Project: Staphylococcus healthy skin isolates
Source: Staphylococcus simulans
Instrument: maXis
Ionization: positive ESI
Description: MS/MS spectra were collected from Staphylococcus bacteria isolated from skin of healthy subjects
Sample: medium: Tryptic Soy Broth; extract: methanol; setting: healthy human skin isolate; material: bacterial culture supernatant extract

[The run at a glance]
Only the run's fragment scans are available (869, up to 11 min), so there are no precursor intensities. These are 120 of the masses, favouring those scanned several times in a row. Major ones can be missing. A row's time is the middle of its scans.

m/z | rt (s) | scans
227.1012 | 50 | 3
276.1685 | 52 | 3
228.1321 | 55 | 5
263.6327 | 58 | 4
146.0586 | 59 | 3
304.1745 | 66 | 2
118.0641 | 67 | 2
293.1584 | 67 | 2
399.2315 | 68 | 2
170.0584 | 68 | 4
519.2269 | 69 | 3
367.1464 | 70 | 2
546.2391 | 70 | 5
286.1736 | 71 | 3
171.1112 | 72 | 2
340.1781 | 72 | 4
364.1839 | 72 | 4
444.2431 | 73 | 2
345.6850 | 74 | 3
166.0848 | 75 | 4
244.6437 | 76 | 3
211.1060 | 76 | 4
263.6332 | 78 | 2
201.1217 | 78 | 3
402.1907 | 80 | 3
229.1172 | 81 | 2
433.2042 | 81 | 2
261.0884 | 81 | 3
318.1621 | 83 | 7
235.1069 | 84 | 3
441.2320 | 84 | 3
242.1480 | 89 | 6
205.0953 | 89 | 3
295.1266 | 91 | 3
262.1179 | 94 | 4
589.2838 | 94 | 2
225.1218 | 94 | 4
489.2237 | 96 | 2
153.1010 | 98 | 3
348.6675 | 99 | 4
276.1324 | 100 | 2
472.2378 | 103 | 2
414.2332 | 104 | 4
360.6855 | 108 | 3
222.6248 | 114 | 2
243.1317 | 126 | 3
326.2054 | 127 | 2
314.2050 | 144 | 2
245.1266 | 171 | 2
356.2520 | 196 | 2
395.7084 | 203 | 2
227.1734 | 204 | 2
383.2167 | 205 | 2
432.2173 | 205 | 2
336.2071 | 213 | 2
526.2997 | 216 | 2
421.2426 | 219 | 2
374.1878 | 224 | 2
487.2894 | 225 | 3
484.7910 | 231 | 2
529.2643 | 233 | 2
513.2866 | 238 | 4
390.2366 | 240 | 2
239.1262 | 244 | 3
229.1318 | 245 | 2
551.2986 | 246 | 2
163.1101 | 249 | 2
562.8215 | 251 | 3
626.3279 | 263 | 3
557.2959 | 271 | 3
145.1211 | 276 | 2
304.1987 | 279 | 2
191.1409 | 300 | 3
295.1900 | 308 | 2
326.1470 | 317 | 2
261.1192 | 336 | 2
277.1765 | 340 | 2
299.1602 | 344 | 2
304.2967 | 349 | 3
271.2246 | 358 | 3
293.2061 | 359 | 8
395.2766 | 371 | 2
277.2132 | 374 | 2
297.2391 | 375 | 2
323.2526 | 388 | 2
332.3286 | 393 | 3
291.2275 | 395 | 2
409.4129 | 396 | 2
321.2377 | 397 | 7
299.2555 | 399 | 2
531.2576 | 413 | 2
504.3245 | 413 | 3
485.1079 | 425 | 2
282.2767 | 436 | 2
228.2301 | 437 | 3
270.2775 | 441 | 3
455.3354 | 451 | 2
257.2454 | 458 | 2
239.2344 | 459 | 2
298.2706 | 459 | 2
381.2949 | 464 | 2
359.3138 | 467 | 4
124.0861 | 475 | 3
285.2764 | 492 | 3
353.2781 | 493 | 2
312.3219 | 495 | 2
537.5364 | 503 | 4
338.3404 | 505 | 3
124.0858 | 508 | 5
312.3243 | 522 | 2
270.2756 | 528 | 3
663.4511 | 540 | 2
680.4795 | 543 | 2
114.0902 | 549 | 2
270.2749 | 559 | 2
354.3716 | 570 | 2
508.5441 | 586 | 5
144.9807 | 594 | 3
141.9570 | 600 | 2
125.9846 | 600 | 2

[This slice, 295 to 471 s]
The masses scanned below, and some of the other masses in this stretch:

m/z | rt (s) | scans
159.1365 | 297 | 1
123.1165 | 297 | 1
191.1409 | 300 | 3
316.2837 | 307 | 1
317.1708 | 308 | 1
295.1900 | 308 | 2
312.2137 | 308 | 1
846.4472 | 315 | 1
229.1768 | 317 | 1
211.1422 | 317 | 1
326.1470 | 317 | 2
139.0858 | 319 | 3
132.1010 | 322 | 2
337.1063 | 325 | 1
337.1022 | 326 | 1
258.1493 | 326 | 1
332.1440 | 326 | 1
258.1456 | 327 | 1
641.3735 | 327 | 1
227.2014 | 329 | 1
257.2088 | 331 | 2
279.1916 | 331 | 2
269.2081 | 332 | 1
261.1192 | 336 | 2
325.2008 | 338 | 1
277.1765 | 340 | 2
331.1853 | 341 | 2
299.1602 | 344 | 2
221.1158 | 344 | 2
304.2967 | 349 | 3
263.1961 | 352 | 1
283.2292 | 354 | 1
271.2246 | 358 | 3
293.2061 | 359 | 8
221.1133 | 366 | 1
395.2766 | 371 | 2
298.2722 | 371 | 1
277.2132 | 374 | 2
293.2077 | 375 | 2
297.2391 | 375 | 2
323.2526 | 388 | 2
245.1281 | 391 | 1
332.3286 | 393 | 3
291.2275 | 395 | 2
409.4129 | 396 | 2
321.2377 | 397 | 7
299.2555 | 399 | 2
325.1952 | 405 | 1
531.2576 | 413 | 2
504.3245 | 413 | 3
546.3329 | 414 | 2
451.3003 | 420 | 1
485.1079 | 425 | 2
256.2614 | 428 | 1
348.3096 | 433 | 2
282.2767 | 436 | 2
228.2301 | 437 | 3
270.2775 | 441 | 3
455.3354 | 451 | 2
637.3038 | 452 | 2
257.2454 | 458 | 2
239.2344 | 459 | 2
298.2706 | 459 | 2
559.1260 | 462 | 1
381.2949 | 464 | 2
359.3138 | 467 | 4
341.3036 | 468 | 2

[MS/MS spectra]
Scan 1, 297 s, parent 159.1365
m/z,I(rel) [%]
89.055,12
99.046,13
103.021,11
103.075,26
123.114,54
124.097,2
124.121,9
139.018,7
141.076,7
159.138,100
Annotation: The ion is C9H19O2+. A better scan would help confirm this.

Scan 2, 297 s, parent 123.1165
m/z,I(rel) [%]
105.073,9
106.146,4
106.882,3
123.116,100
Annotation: The ion is C9H15+. A better scan would help confirm this.

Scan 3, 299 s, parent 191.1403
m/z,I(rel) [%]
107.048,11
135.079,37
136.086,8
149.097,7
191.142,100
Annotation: Ion formula probably C13H19O+. A better scan would help confirm this. (p = 0.78).
Fragment ions: 107.048 = C7H7O+ (loss of C6H12) | 135.079 = C9H11O+ (loss of C4H8) | 149.097 = C10H13O+ (loss of C3H6) | 191.142 = precursor

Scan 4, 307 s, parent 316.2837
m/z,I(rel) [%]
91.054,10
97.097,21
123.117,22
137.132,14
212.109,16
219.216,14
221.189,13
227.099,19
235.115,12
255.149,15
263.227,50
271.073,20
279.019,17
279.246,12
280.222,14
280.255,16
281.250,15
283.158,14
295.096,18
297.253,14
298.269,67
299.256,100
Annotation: The ion is C18H38NO3+. Some main peaks are unassigned, so the spectrum may be mixed.

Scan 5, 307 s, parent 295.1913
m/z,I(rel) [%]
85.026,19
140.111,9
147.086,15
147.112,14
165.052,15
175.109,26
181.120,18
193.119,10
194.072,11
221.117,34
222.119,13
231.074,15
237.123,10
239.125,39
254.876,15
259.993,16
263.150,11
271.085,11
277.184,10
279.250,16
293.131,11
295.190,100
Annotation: The ion is C17H27O4+. A better scan would help confirm this. Some main peaks are unassigned, so the spectrum may be mixed.

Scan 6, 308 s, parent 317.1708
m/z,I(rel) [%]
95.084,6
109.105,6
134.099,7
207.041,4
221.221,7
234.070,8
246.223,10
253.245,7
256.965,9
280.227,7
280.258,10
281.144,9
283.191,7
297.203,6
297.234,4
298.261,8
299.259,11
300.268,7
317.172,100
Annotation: The ion is C17H26NaO4+. This ion alone may not settle the call.

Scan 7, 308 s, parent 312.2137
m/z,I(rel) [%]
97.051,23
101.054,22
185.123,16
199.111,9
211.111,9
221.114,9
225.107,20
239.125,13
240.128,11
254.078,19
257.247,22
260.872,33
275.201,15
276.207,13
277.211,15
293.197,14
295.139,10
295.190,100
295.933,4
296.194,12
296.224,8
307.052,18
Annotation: Ion formula probably C17H30NO4+. This ion alone may not settle the call. Some main peaks are unassigned, so the spectrum may be mixed.

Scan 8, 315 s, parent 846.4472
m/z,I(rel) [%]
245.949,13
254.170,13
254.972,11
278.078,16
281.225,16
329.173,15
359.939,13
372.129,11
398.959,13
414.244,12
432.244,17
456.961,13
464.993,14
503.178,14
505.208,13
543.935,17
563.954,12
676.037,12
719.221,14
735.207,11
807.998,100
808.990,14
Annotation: Ion formula probably C48H64NO12+. This ion alone may not settle the call. Some main peaks are unassigned, so the spectrum may be mixed.

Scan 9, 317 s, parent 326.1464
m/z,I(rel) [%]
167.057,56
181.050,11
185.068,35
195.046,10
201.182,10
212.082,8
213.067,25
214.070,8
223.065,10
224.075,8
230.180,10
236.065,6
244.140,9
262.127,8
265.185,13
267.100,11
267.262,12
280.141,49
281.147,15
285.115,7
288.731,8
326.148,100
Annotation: C18H20N3O3+; most likely C18H19N3O3 as [M+H]+. No structure assigned. A better scan would help confirm this. (p = 0.77).
Fragment ions: 195.046 = C13H7O2+ | 212.082 = C12H10N3O+ | 213.067 = C12H9N2O2+ | 267.100 = C17H15O3+ (loss of CH5N3) | 280.141 = C17H18N3O+ (loss of CH2O2) | 326.148 = precursor

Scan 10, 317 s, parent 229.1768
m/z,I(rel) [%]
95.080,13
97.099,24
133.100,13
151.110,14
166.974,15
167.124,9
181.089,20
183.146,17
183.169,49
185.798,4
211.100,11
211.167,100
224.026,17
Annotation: C13H25O3+; most likely C13H24O3 as [M+H]+. No structure assigned. A better scan would help confirm this. (p = 0.72).
Fragment ions: 97.099 = C7H13+ | 133.100 = C10H13+ | 151.110 = C10H15O+ | 211.167 = C13H23O2+ (loss of H2O)

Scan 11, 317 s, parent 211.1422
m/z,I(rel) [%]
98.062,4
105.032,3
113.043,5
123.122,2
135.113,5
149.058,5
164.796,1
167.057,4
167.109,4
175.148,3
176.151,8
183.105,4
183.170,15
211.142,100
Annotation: Ion formula probably C11H19N2O2+. A better scan would help confirm this.

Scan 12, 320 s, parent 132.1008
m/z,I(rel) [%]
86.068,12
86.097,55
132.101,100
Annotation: C6H14NO2+; most likely C6H13NO2 as [M+H]+. No structure assigned. A better scan would help confirm this. (p = 0.87).
Fragment ions: 86.097 = C5H12N+ (loss of CH2O2) | 132.101 = precursor
Structure candidates for C6H13NO2 [M+H]+, most likely first: Isoleucine, CCC(C)C(N)C(=O)O: 0.27 | Leucine, CC(C)CC(N)C(=O)O: 0.05 | none of these: 0.68

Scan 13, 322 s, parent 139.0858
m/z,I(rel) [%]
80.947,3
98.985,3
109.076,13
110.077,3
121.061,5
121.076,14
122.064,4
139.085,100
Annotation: C7H11N2O+; most likely C7H10N2O as [M+H]+. No structure assigned. A better scan would help confirm this. (p = 0.84).
Fragment ions: 109.076 = C6H9N2+ (loss of CH2O) | 121.076 = C7H9N2+ (loss of H2O) | 139.085 = precursor
Structure candidates for C7H10N2O [M+H]+, most likely first: CCc1cncc(CO)n1 (in silico): 0.08 | (5-cyclopropyl-1H-imidazol-2-yl)methanol, OCc1ncc(C2CC2)[nH]1: 0.06 | 3-(2-methyl-1H-imidazol-5-yl)prop-2-en-1-ol, Cc1ncc(C=CCO)[nH]1: 0.05 | none of these: 0.81

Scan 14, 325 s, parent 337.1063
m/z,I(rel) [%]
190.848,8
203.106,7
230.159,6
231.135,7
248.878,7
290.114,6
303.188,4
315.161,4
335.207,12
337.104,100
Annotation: Ion formula probably C18H18NaO5+. This ion alone may not settle the call.

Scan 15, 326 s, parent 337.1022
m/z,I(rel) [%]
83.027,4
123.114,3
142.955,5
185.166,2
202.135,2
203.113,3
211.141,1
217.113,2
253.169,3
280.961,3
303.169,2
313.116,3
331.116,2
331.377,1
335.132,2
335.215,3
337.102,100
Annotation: Ion formula probably C18H18NaO5+. This ion alone may not settle the call.

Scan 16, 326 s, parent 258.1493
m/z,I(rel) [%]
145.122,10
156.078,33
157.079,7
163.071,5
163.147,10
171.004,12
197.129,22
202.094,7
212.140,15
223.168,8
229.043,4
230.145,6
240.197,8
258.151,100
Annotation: Ion formula probably C16H20NO2+. A better scan would help confirm this.

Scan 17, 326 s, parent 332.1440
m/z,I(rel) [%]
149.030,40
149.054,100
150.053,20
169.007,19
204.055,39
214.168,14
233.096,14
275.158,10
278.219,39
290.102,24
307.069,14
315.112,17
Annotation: Ion formula probably C18H22NO5+. A better scan would help confirm this. Some main peaks are unassigned, so the spectrum may be mixed.

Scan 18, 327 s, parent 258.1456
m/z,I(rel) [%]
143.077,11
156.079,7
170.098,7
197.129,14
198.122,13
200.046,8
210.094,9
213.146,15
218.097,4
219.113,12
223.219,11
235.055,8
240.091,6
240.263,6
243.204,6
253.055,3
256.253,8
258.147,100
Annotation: Ion formula probably C16H20NO2+. A better scan would help confirm this.

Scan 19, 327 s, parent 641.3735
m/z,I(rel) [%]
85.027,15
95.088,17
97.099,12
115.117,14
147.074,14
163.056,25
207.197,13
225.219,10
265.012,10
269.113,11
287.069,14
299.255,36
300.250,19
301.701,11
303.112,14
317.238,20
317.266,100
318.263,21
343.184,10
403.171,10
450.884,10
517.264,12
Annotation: C30H57O14+; most likely C30H56O14 as [M+H]+. No structure assigned. A better scan would help confirm this. (p = 0.91).
Fragment ions: 85.027 = C4H5O2+ | 97.099 = C7H13+ | 163.056 = C13H7+ | 225.219 = C15H29O+ | 287.069 = C19H11O3+ | 299.255 = C18H35O3+ | 317.266 = C18H37O4+

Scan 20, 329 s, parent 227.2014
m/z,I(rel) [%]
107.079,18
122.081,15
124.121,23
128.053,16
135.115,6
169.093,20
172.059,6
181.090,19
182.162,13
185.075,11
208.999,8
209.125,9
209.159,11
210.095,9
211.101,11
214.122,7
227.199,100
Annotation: Ion formula probably C14H27O2+. A better scan would help confirm this. Some main peaks are unassigned, so the spectrum may be mixed.

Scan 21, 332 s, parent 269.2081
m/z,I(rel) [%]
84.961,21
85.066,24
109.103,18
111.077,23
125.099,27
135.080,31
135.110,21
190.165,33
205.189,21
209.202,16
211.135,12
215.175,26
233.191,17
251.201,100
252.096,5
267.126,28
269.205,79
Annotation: Precursor loses 3 H2O to 215.175.

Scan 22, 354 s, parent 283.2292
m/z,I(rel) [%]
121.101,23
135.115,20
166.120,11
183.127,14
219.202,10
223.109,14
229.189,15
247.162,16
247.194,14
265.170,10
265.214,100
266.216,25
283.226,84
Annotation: Formula candidates: C17H31O3+ 0.19.

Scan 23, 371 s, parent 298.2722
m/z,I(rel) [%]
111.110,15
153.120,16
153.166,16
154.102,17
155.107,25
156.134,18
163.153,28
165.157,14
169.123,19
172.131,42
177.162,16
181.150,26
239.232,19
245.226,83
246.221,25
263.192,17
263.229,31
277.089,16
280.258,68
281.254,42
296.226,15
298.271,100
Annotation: The ion is C18H36NO2+. Some main peaks are unassigned, so the spectrum may be mixed.

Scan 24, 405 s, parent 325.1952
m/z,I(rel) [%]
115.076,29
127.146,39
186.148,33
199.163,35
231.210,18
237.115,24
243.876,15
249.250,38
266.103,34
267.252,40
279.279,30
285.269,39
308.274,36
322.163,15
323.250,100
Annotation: The ion is C16H30NaO5+. This ion alone may not settle the call.

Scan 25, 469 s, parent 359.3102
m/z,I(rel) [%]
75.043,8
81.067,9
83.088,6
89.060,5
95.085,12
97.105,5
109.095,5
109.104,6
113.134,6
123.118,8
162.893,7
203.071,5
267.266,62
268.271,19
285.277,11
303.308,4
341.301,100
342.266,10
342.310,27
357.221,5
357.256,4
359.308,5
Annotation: Likely the lipid MG 18:0 (C21H42O4, [M+H]+). (p = 0.74).
Fragment ions: 75.043 = C3H7O2+ | 95.085 = C7H11+ | 113.134 = C8H17+ | 123.118 = C9H15+ | 267.266 = C18H35O+ (loss of C3H8O3) | 285.277 = C18H37O2+ (loss of C3H6O2) | 341.301 = C21H41O3+ (loss of H2O)

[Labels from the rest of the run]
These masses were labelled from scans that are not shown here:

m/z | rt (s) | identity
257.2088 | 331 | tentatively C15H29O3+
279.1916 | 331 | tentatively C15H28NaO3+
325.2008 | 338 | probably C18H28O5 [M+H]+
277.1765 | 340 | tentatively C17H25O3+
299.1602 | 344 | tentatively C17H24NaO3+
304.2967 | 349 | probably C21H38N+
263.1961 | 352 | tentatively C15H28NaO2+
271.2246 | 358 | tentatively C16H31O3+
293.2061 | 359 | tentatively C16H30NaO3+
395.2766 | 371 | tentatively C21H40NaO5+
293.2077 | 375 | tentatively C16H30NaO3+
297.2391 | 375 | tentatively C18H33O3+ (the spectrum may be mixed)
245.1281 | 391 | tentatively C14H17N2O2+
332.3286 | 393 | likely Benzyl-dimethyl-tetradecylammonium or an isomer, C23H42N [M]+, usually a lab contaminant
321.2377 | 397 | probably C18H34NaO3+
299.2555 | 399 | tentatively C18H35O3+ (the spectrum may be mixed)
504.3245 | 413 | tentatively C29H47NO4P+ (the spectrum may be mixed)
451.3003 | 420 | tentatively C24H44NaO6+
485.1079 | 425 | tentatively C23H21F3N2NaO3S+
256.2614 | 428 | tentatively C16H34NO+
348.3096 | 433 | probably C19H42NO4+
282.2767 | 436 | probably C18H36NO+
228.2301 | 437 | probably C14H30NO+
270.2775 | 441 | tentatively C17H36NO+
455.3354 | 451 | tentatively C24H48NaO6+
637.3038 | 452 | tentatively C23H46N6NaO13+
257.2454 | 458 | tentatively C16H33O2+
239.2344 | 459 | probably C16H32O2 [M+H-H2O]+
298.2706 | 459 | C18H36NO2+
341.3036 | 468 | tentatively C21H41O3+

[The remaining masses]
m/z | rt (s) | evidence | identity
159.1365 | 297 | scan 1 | probably C9H19O2+
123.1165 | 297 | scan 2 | probably C9H15+
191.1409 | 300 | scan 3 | tentatively C13H19O+
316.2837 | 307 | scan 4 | probably C18H38NO3+ (the spectrum may be mixed)
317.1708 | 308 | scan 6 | probably C17H26NaO4+
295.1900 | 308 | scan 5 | probably C17H27O4+ (the spectrum may be mixed)
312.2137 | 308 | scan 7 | tentatively C17H30NO4+ (the spectrum may be mixed)
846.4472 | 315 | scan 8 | tentatively C48H64NO12+ (the spectrum may be mixed)
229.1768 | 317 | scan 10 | probably C13H24O3 [M+H]+
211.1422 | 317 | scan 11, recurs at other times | tentatively C11H19N2O2+ (perhaps background, or a peak's tail)
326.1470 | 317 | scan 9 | probably C18H19N3O3 [M+H]+
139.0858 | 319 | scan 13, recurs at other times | probably C7H10N2O [M+H]+ (perhaps background, or a peak's tail)
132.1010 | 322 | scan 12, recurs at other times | probably C6H13NO2 [M+H]+ (perhaps background, or a peak's tail)
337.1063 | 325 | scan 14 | tentatively C18H18NaO5+
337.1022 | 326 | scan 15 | tentatively C18H18NaO5+
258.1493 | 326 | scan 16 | tentatively C16H20NO2+
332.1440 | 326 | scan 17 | tentatively C18H22NO5+ (the spectrum may be mixed)
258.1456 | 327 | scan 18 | tentatively C16H20NO2+
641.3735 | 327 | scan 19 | probably C30H56O14 [M+H]+
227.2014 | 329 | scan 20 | tentatively C14H27O2+ (the spectrum may be mixed)
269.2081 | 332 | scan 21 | unlabelled
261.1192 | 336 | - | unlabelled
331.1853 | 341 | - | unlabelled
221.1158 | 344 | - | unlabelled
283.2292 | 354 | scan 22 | unlabelled
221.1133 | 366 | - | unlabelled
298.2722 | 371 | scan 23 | probably C18H36NO2+ (the spectrum may be mixed)
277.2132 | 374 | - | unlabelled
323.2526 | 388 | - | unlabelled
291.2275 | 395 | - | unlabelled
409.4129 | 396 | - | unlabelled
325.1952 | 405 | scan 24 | probably C16H30NaO5+
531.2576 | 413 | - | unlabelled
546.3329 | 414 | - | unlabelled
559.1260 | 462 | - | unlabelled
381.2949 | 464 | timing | probably [M+Na]+ of the molecule that gives 359.3138 (likely MG 18:0)
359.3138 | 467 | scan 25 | likely MG 18:0, C21H42O4 [M+H]+

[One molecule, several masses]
- At 467 s, 2 masses probably come from one molecule, likely MG 18:0 (C21H42O4): 359.3138 [M+H]+ and 381.2949 [M+Na]+.